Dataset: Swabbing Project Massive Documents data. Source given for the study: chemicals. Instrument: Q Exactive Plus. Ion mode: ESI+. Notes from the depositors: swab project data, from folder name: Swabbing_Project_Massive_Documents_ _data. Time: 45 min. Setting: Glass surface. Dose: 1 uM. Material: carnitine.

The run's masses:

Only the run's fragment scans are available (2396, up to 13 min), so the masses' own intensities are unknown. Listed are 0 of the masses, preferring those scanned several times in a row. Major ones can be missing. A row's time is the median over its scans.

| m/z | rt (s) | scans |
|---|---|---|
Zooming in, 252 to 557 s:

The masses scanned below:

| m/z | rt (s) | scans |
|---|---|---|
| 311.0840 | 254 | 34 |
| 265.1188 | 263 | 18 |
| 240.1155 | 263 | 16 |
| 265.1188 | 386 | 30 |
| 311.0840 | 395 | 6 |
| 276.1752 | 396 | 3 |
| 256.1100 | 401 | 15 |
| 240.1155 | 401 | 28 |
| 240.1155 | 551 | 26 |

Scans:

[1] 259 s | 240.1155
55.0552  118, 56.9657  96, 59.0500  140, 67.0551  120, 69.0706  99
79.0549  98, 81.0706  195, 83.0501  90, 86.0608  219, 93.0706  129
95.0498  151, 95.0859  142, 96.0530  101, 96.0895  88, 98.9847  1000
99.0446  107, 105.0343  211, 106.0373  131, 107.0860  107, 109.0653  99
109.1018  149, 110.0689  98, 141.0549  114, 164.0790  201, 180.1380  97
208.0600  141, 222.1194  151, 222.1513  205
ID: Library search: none. No formula scored well. Small ions: 109.1018 C8H13+, 107.0860 C8H11+, 95.0859 C7H11+, 95.0498 C6H7O+, 93.0706 C7H9+, 86.0608 C4H8NO+, 83.0501 C5H7O+, 81.0706 C6H9+, 79.0549 C6H7+, 69.0706 C5H9+, 67.0551 C5H7+, 59.0500 C3H7O+, 55.0552 C4H7+.

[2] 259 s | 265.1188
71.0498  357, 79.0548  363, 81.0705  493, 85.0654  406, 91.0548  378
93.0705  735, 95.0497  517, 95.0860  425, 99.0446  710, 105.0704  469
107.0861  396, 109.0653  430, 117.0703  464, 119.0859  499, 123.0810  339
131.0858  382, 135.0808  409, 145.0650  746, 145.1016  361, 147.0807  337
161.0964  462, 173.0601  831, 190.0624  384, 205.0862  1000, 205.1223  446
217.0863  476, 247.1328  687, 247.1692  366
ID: Tentative composition C13H17N2O4+.
Peak formulas, by exact mass: 71.0498 C4H7O+; 79.0548 C6H7+; 81.0705 C6H9+; 85.0654 C5H9O+; 91.0548 C7H7+; 93.0705 C7H9+; 95.0497 C6H7O+; 95.0860 C7H11+; 99.0446 C5H7O2+; 105.0704 C8H9+; 107.0861 C8H11+; 109.0653 C7H9O+; 117.0703 C9H9+; 119.0859 C9H11+; 123.0810 C8H11O+; 131.0858 C10H11+; 135.0808 C9H11O+; 145.0650 C10H9O+; 145.1016 C11H13+; 147.0807 C10H11O+; 161.0964 C11H13O+; 173.0601 C11H9O2+ (C2H8N2O2 lost); 190.0624 C11H10O3+•; 205.0862 C12H13O3+ (CH4N2O lost)

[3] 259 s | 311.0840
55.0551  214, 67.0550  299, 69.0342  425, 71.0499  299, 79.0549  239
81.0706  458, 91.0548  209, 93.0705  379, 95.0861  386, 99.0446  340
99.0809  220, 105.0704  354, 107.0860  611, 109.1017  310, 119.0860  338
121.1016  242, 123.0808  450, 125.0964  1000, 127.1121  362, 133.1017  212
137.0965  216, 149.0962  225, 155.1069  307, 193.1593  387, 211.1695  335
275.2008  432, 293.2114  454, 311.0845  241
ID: Tentatively Sulfadimethoxine, COc1cc(NS(=O)(=O)c2ccc(N)cc2)nc(OC)n1 or a related isomer (C12H14N4O4S, [M+H]+). This scan alone may not settle the call.
Peak formulas, by exact mass: 55.0551 C4H7+; 67.0550 C5H7+; 69.0342 C4H5O+; 71.0499 C4H7O+; 79.0549 C6H7+; 81.0706 C6H9+; 91.0548 C7H7+; 93.0705 C7H9+; 95.0861 C7H11+; 99.0446 C5H7O2+; 99.0809 C6H11O+; 105.0704 C8H9+; 107.0860 C8H11+; 109.1017 C8H13+; 119.0860 C9H11+; 121.1016 C9H13+; 123.0808 C8H11O+; 125.0964 C8H13O+; 133.1017 C10H13+; 137.0965 C9H13O+; 149.0962 C10H13O+; 155.1069 C9H15O2+; 311.0845 precursor
Chance of each structure for C12H14N4O4S [M+H]+: 0.23 Sulfadimethoxine, COc1cc(NS(=O)(=O)c2ccc(N)cc2)nc(OC)n1; 0.05 Sulfadoxine, COc1ncnc(NS(=O)(=O)c2ccc(N)cc2)c1OC; 0.04 sulphamoprine, COc1cc(OC)nc(NS(=O)(=O)c2ccc(N)cc2)n1; 0.68 none of these

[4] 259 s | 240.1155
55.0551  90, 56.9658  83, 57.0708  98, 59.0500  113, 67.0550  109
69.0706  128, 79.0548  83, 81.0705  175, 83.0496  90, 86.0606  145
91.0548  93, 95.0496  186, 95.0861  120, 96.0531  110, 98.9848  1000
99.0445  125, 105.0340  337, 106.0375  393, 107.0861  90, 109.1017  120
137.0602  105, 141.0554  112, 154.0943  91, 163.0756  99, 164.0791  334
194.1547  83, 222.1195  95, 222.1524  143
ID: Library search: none. No formula scored well. Small ions: 109.1017 C8H13+, 107.0861 C8H11+, 95.0861 C7H11+, 91.0548 C7H7+, 86.0606 C4H8NO+, 81.0705 C6H9+, 79.0548 C6H7+, 69.0706 C5H9+, 67.0550 C5H7+, 59.0500 C3H7O+, 57.0708 C4H9+, 55.0551 C4H7+.

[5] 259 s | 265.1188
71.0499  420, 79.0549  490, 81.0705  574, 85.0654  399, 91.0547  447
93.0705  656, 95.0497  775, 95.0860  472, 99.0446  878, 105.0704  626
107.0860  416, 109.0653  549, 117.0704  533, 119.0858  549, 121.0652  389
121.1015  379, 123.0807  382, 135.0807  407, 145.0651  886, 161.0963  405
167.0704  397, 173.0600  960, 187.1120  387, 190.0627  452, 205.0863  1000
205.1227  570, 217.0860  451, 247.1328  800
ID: Tentative composition C13H17N2O4+.
Peak formulas, by exact mass: 71.0499 C4H7O+; 79.0549 C6H7+; 81.0705 C6H9+; 85.0654 C5H9O+; 91.0547 C7H7+; 93.0705 C7H9+; 95.0497 C6H7O+; 95.0860 C7H11+; 99.0446 C5H7O2+; 105.0704 C8H9+; 107.0860 C8H11+; 109.0653 C7H9O+; 117.0704 C9H9+; 119.0858 C9H11+; 121.0652 C8H9O+; 121.1015 C9H13+; 123.0807 C8H11O+; 135.0807 C9H11O+; 145.0651 C10H9O+; 161.0963 C11H13O+; 167.0704 C9H11O3+ (C4H6N2O lost); 173.0600 C11H9O2+ (C2H8N2O2 lost); 190.0627 C11H10O3+•; 205.0863 C12H13O3+ (CH4N2O lost)

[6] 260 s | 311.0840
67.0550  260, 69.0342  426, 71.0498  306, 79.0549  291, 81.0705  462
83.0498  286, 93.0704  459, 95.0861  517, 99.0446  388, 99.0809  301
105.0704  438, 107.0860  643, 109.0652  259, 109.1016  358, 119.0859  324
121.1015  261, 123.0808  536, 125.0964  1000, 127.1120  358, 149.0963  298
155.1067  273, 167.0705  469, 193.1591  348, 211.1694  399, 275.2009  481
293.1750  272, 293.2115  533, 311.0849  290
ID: Tentatively Sulfadimethoxine, COc1cc(NS(=O)(=O)c2ccc(N)cc2)nc(OC)n1 or a related isomer (C12H14N4O4S, [M+H]+). This scan alone may not settle the call.
Peak formulas, by exact mass: 67.0550 C5H7+; 69.0342 C4H5O+; 71.0498 C4H7O+; 79.0549 C6H7+; 81.0705 C6H9+; 83.0498 C5H7O+; 93.0704 C7H9+; 95.0861 C7H11+; 99.0446 C5H7O2+; 99.0809 C6H11O+; 105.0704 C8H9+; 107.0860 C8H11+; 109.0652 C7H9O+; 109.1016 C8H13+; 119.0859 C9H11+; 121.1015 C9H13+; 123.0808 C8H11O+; 125.0964 C8H13O+; 149.0963 C10H13O+; 155.1067 C9H15O2+; 167.0705 C9H11O3+; 311.0849 precursor
Chance of each structure for C12H14N4O4S [M+H]+: 0.27 Sulfadimethoxine, COc1cc(NS(=O)(=O)c2ccc(N)cc2)nc(OC)n1; 0.06 Sulfadoxine, COc1ncnc(NS(=O)(=O)c2ccc(N)cc2)c1OC; 0.04 sulphamoprine, COc1cc(OC)nc(NS(=O)(=O)c2ccc(N)cc2)n1; 0.63 none of these

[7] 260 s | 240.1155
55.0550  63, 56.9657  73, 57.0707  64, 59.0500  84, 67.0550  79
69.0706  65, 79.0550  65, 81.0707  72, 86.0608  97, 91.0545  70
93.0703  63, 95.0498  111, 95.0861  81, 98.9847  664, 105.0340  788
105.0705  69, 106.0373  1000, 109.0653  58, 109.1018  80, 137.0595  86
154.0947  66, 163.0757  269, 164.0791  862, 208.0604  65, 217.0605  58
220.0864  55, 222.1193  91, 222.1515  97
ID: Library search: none. No formula scored well. Small ions: 109.1018 C8H13+, 105.0705 C8H9+, 95.0861 C7H11+, 95.0498 C6H7O+, 93.0703 C7H9+, 91.0545 C7H7+, 86.0608 C4H8NO+, 81.0707 C6H9+, 79.0550 C6H7+, 69.0706 C5H9+, 67.0550 C5H7+, 59.0500 C3H7O+, 57.0707 C4H9+, 55.0550 C4H7+.

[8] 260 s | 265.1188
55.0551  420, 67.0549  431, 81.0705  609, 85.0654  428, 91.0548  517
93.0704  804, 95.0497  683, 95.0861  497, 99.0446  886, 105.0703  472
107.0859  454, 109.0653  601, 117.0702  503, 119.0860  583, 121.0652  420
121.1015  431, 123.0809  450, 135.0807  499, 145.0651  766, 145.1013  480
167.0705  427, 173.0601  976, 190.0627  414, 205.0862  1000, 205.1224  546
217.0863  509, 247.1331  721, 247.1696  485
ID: Tentative composition C13H17N2O4+.
Peak formulas, by exact mass: 55.0551 C4H7+; 67.0549 C5H7+; 81.0705 C6H9+; 85.0654 C5H9O+; 91.0548 C7H7+; 93.0704 C7H9+; 95.0497 C6H7O+; 95.0861 C7H11+; 99.0446 C5H7O2+; 105.0703 C8H9+; 107.0859 C8H11+; 109.0653 C7H9O+; 117.0702 C9H9+; 119.0860 C9H11+; 121.0652 C8H9O+; 121.1015 C9H13+; 123.0809 C8H11O+; 135.0807 C9H11O+; 145.0651 C10H9O+; 145.1013 C11H13+; 167.0705 C9H11O3+ (C4H6N2O lost); 173.0601 C11H9O2+ (C2H8N2O2 lost); 190.0627 C11H10O3+•; 205.0862 C12H13O3+ (CH4N2O lost)

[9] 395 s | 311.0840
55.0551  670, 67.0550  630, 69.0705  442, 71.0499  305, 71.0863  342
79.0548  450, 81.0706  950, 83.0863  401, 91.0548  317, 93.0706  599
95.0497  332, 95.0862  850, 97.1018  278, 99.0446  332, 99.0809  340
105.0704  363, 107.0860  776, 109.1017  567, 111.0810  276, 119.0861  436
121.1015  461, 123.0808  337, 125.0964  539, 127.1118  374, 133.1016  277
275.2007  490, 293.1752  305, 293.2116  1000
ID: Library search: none. No formula scored well. Small ions: 119.0861 C9H11+, 111.0810 C7H11O+, 109.1017 C8H13+, 107.0860 C8H11+, 105.0704 C8H9+, 97.1018 C7H13+, 95.0862 C7H11+, 95.0497 C6H7O+, 93.0706 C7H9+, 91.0548 C7H7+, 83.0863 C6H11+, 81.0706 C6H9+, 79.0548 C6H7+, 71.0863 C5H11+, 71.0499 C4H7O+, 69.0705 C5H9+, 67.0550 C5H7+, 55.0551 C4H7+.

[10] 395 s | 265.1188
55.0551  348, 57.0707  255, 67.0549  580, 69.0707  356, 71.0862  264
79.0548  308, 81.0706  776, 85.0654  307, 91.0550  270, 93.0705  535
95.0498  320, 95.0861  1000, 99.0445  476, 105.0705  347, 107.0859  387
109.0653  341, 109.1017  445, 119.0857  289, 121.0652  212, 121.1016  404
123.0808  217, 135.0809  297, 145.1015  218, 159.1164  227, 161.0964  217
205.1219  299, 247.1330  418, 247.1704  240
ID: Composition C13H17N2O4+; not identified further. This scan alone may not settle the call.
Peak formulas, by exact mass: 55.0551 C4H7+; 57.0707 C4H9+; 67.0549 C5H7+; 69.0707 C5H9+; 71.0862 C5H11+; 79.0548 C6H7+; 81.0706 C6H9+; 85.0654 C5H9O+; 91.0550 C7H7+; 93.0705 C7H9+; 95.0498 C6H7O+; 95.0861 C7H11+; 99.0445 C5H7O2+; 105.0705 C8H9+; 107.0859 C8H11+; 109.0653 C7H9O+; 109.1017 C8H13+; 119.0857 C9H11+; 121.0652 C8H9O+; 121.1016 C9H13+; 123.0808 C8H11O+; 135.0809 C9H11O+; 145.1015 C11H13+; 159.1164 C12H15+; 161.0964 C11H13O+

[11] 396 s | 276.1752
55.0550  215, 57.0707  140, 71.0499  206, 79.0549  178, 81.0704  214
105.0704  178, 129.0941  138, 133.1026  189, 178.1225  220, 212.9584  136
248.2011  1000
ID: Tentative composition C20H22N+. This scan alone may not settle the call.

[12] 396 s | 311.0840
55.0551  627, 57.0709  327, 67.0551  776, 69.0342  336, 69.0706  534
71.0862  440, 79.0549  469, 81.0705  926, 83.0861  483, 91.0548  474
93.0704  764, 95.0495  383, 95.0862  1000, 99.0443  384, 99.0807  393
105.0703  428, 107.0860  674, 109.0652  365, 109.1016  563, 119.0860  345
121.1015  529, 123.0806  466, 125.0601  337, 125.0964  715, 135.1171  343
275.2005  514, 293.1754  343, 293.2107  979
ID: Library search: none. No formula scored well. Small ions: 119.0860 C9H11+, 109.1016 C8H13+, 107.0860 C8H11+, 105.0703 C8H9+, 95.0862 C7H11+, 93.0704 C7H9+, 91.0548 C7H7+, 83.0861 C6H11+, 81.0705 C6H9+, 79.0549 C6H7+, 71.0862 C5H11+, 69.0706 C5H9+, 69.0342 C4H5O+, 67.0551 C5H7+, 57.0709 C4H9+, 55.0551 C4H7+.

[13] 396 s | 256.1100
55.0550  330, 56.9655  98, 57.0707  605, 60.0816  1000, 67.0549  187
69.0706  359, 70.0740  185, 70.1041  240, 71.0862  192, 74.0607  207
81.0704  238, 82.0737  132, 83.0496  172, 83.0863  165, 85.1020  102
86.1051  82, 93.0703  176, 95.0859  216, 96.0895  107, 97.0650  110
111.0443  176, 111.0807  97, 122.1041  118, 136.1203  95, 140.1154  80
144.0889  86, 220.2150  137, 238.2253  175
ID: C13H19ClNO2+; most likely C13H18ClNO2 as [M+H]+. No structure assigned. This scan alone may not settle the call.
Peak formulas, by exact mass: 55.0550 C4H7+; 57.0707 C4H9+; 60.0816 C3H10N+; 67.0549 C5H7+; 69.0706 C5H9+; 71.0862 C5H11+; 74.0607 C3H8NO+; 81.0704 C6H9+; 83.0496 C5H7O+; 83.0863 C6H11+; 85.1020 C6H13+; 93.0703 C7H9+; 95.0859 C7H11+; 97.0650 C6H9O+; 111.0443 C6H7O2+; 111.0807 C7H11O+

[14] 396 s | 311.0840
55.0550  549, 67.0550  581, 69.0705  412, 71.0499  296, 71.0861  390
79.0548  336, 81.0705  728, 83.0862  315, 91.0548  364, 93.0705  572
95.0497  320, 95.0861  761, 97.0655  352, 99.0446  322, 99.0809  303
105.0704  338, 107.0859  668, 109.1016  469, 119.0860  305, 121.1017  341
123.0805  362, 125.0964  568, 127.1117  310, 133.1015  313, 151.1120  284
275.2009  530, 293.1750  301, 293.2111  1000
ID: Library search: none. No formula scored well. Small ions: 119.0860 C9H11+, 109.1016 C8H13+, 107.0859 C8H11+, 105.0704 C8H9+, 97.0655 C6H9O+, 95.0861 C7H11+, 95.0497 C6H7O+, 93.0705 C7H9+, 91.0548 C7H7+, 83.0862 C6H11+, 81.0705 C6H9+, 79.0548 C6H7+, 71.0861 C5H11+, 71.0499 C4H7O+, 69.0705 C5H9+, 67.0550 C5H7+, 55.0550 C4H7+.

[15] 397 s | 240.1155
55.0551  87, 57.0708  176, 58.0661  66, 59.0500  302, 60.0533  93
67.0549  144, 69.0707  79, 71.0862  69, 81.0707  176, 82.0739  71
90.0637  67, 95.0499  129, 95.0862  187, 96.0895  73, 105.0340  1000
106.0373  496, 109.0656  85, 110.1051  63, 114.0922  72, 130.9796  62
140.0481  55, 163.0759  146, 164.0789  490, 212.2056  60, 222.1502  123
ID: Tentative composition C13H19ClNO+. This scan alone may not settle the call.
Peak formulas, by exact mass: 55.0551 C4H7+; 57.0708 C4H9+; 58.0661 C3H8N+; 59.0500 C3H7O+; 67.0549 C5H7+; 69.0707 C5H9+; 71.0862 C5H11+; 81.0707 C6H9+; 95.0499 C6H7O+; 95.0862 C7H11+; 105.0340 C7H5O+; 109.0656 C7H9O+; 114.0922 C6H12NO+

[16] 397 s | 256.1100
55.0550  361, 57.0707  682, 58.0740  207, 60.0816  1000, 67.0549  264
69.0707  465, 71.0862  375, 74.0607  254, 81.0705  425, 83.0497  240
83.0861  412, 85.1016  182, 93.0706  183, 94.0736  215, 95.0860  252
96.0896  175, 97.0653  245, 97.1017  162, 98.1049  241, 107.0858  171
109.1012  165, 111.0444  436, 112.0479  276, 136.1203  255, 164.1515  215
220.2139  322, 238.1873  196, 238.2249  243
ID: C13H19ClNO2+; most likely C13H18ClNO2 as [M+H]+. No structure assigned. This scan alone may not settle the call.
Peak formulas, by exact mass: 55.0550 C4H7+; 57.0707 C4H9+; 60.0816 C3H10N+; 67.0549 C5H7+; 69.0707 C5H9+; 71.0862 C5H11+; 74.0607 C3H8NO+; 81.0705 C6H9+; 83.0497 C5H7O+; 83.0861 C6H11+; 85.1016 C6H13+; 93.0706 C7H9+; 95.0860 C7H11+; 97.0653 C6H9O+; 97.1017 C7H13+; 107.0858 C8H11+; 109.1012 C8H13+; 111.0444 C6H7O2+

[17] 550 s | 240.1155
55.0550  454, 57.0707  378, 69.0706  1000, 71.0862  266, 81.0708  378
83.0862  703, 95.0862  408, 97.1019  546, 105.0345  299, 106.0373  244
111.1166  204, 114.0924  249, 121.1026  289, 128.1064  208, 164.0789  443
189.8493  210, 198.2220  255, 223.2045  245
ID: Tentative composition C13H19ClNO+.
Peak formulas, by exact mass: 55.0550 C4H7+; 57.0707 C4H9+; 69.0706 C5H9+; 71.0862 C5H11+; 81.0708 C6H9+; 83.0862 C6H11+; 95.0862 C7H11+; 97.1019 C7H13+; 105.0345 C7H5O+; 111.1166 C8H15+; 114.0924 C6H12NO+; 128.1064 C7H14NO+
Chance of each structure for C13H18ClNO [M+H]+: 0.17 N-(6-chlorohexyl)benzamide, O=C(NCCCCCCCl)c1ccccc1; 0.83 none of these

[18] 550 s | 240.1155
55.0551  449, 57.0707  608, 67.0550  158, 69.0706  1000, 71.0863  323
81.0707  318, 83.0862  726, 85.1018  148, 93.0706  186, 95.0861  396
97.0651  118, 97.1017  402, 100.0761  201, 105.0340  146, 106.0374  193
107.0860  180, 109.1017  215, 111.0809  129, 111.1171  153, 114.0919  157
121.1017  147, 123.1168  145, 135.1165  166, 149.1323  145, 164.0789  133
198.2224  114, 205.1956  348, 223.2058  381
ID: Tentative composition C13H19ClNO+.
Peak formulas, by exact mass: 55.0551 C4H7+; 57.0707 C4H9+; 67.0550 C5H7+; 69.0706 C5H9+; 71.0863 C5H11+; 81.0707 C6H9+; 83.0862 C6H11+; 85.1018 C6H13+; 93.0706 C7H9+; 95.0861 C7H11+; 97.0651 C6H9O+; 97.1017 C7H13+; 100.0761 C5H10NO+; 105.0340 C7H5O+; 107.0860 C8H11+; 109.1017 C8H13+; 111.0809 C7H11O+; 111.1171 C8H15+; 114.0919 C6H12NO+; 121.1017 C9H13+; 123.1168 C9H15+; 135.1165 C10H15+; 149.1323 C11H17+ (C2H2ClNO lost)

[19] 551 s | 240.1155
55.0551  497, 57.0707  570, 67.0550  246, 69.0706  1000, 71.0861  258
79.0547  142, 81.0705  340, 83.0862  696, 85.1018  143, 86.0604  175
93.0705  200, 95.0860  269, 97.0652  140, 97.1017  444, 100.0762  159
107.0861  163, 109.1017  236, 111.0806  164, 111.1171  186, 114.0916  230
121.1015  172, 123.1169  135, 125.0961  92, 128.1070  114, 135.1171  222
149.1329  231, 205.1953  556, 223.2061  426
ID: Tentative composition C13H19ClNO+.
Peak formulas, by exact mass: 55.0551 C4H7+; 57.0707 C4H9+; 67.0550 C5H7+; 69.0706 C5H9+; 71.0861 C5H11+; 79.0547 C6H7+; 81.0705 C6H9+; 83.0862 C6H11+; 85.1018 C6H13+; 86.0604 C4H8NO+; 93.0705 C7H9+; 95.0860 C7H11+; 97.0652 C6H9O+; 97.1017 C7H13+; 100.0762 C5H10NO+; 107.0861 C8H11+; 109.1017 C8H13+; 111.0806 C7H11O+; 111.1171 C8H15+; 114.0916 C6H12NO+; 121.1015 C9H13+; 123.1169 C9H15+; 125.0961 C8H13O+; 128.1070 C7H14NO+; 135.1171 C10H15+; 149.1329 C11H17+ (C2H2ClNO lost)

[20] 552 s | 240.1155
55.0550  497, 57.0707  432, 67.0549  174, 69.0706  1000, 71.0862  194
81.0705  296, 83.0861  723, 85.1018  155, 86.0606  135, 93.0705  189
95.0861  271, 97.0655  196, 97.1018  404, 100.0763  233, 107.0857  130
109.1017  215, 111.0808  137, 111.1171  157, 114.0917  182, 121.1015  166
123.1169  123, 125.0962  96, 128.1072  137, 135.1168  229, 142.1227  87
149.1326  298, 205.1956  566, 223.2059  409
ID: Tentative composition C13H19ClNO+.
Peak formulas, by exact mass: 55.0550 C4H7+; 57.0707 C4H9+; 67.0549 C5H7+; 69.0706 C5H9+; 71.0862 C5H11+; 81.0705 C6H9+; 83.0861 C6H11+; 85.1018 C6H13+; 86.0606 C4H8NO+; 93.0705 C7H9+; 95.0861 C7H11+; 97.0655 C6H9O+; 97.1018 C7H13+; 100.0763 C5H10NO+; 107.0857 C8H11+; 109.1017 C8H13+; 111.0808 C7H11O+; 111.1171 C8H15+; 114.0917 C6H12NO+; 121.1015 C9H13+; 123.1169 C9H15+; 125.0962 C8H13O+; 128.1072 C7H14NO+; 135.1168 C10H15+; 142.1227 C8H16NO+ (C5H3Cl lost); 149.1326 C11H17+ (C2H2ClNO lost)

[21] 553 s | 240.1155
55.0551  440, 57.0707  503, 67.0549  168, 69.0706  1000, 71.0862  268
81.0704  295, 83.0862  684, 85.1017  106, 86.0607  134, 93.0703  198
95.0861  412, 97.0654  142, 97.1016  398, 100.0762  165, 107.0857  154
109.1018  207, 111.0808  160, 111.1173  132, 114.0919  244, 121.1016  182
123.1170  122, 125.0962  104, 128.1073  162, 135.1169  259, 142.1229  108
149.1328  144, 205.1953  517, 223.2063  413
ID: Tentative composition C13H19ClNO+.
Peak formulas, by exact mass: 55.0551 C4H7+; 57.0707 C4H9+; 67.0549 C5H7+; 69.0706 C5H9+; 71.0862 C5H11+; 81.0704 C6H9+; 83.0862 C6H11+; 85.1017 C6H13+; 86.0607 C4H8NO+; 93.0703 C7H9+; 95.0861 C7H11+; 97.0654 C6H9O+; 97.1016 C7H13+; 100.0762 C5H10NO+; 107.0857 C8H11+; 109.1018 C8H13+; 111.0808 C7H11O+; 111.1173 C8H15+; 114.0919 C6H12NO+; 121.1016 C9H13+; 123.1170 C9H15+; 125.0962 C8H13O+; 128.1073 C7H14NO+; 135.1169 C10H15+; 142.1229 C8H16NO+ (C5H3Cl lost); 149.1328 C11H17+ (C2H2ClNO lost)

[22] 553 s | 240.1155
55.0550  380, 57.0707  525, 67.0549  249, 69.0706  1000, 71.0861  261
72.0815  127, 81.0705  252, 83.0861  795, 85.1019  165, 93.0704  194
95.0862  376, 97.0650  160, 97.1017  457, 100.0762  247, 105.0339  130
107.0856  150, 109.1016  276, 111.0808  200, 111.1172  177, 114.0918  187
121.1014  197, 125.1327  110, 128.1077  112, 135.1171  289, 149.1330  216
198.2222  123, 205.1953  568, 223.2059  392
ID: Tentative composition C13H19ClNO+.
Peak formulas, by exact mass: 55.0550 C4H7+; 57.0707 C4H9+; 67.0549 C5H7+; 69.0706 C5H9+; 71.0861 C5H11+; 72.0815 C4H10N+; 81.0705 C6H9+; 83.0861 C6H11+; 85.1019 C6H13+; 93.0704 C7H9+; 95.0862 C7H11+; 97.0650 C6H9O+; 97.1017 C7H13+; 100.0762 C5H10NO+; 105.0339 C7H5O+; 107.0856 C8H11+; 109.1016 C8H13+; 111.0808 C7H11O+; 111.1172 C8H15+; 114.0918 C6H12NO+; 121.1014 C9H13+; 125.1327 C9H17+; 128.1077 C7H14NO+; 135.1171 C10H15+; 149.1330 C11H17+ (C2H2ClNO lost)

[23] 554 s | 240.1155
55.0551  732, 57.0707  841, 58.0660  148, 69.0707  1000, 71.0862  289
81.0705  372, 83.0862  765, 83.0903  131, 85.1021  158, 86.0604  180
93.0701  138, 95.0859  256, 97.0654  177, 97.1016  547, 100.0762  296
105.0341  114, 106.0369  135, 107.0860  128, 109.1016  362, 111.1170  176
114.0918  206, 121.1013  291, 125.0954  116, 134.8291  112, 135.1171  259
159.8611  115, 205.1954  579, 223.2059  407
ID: Tentative composition C13H19ClNO+.
Peak formulas, by exact mass: 55.0551 C4H7+; 57.0707 C4H9+; 58.0660 C3H8N+; 69.0707 C5H9+; 71.0862 C5H11+; 81.0705 C6H9+; 83.0862 C6H11+; 85.1021 C6H13+; 86.0604 C4H8NO+; 93.0701 C7H9+; 95.0859 C7H11+; 97.0654 C6H9O+; 97.1016 C7H13+; 100.0762 C5H10NO+; 105.0341 C7H5O+; 107.0860 C8H11+; 109.1016 C8H13+; 111.1170 C8H15+; 114.0918 C6H12NO+; 121.1013 C9H13+; 125.0954 C8H13O+; 135.1171 C10H15+

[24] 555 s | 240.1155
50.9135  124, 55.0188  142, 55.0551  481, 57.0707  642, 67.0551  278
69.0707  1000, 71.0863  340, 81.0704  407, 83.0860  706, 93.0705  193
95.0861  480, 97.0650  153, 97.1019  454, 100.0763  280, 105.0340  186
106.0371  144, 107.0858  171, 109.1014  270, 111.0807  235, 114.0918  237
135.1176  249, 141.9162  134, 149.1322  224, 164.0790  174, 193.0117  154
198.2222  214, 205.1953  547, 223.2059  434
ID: Tentative composition C13H19ClNO+.
Peak formulas, by exact mass: 55.0188 C3H3O+; 55.0551 C4H7+; 57.0707 C4H9+; 67.0551 C5H7+; 69.0707 C5H9+; 71.0863 C5H11+; 81.0704 C6H9+; 83.0860 C6H11+; 93.0705 C7H9+; 95.0861 C7H11+; 97.0650 C6H9O+; 97.1019 C7H13+; 100.0763 C5H10NO+; 105.0340 C7H5O+; 107.0858 C8H11+; 109.1014 C8H13+; 111.0807 C7H11O+; 114.0918 C6H12NO+; 135.1176 C10H15+; 149.1322 C11H17+ (C2H2ClNO lost)

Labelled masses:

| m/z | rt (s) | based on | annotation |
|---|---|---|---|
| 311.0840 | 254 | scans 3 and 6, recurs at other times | tentatively Sulfadimethoxine or an isomer, C12H14N4O4S [M+H]+, often an added standard (perhaps background, or a peak's tail) |
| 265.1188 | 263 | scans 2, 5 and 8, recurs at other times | tentatively C13H17N2O4+ (perhaps background, or a peak's tail) |
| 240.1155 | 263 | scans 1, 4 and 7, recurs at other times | not assigned (perhaps background, or a peak's tail) |
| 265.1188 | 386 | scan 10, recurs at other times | probably C13H17N2O4+ (perhaps background, or a peak's tail) |
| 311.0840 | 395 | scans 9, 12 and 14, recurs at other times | not assigned (perhaps background, or a peak's tail) |
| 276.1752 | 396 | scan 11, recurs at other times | tentatively C20H22N+ (perhaps background, or a peak's tail) |
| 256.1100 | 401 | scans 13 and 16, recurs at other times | probably C13H18ClNO2 [M+H]+ (perhaps background, or a peak's tail) |
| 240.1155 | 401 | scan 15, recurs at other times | tentatively C13H19ClNO+ (perhaps background, or a peak's tail) |
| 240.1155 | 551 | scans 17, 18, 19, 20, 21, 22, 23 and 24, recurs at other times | tentatively C13H19ClNO+ (perhaps background, or a peak's tail) |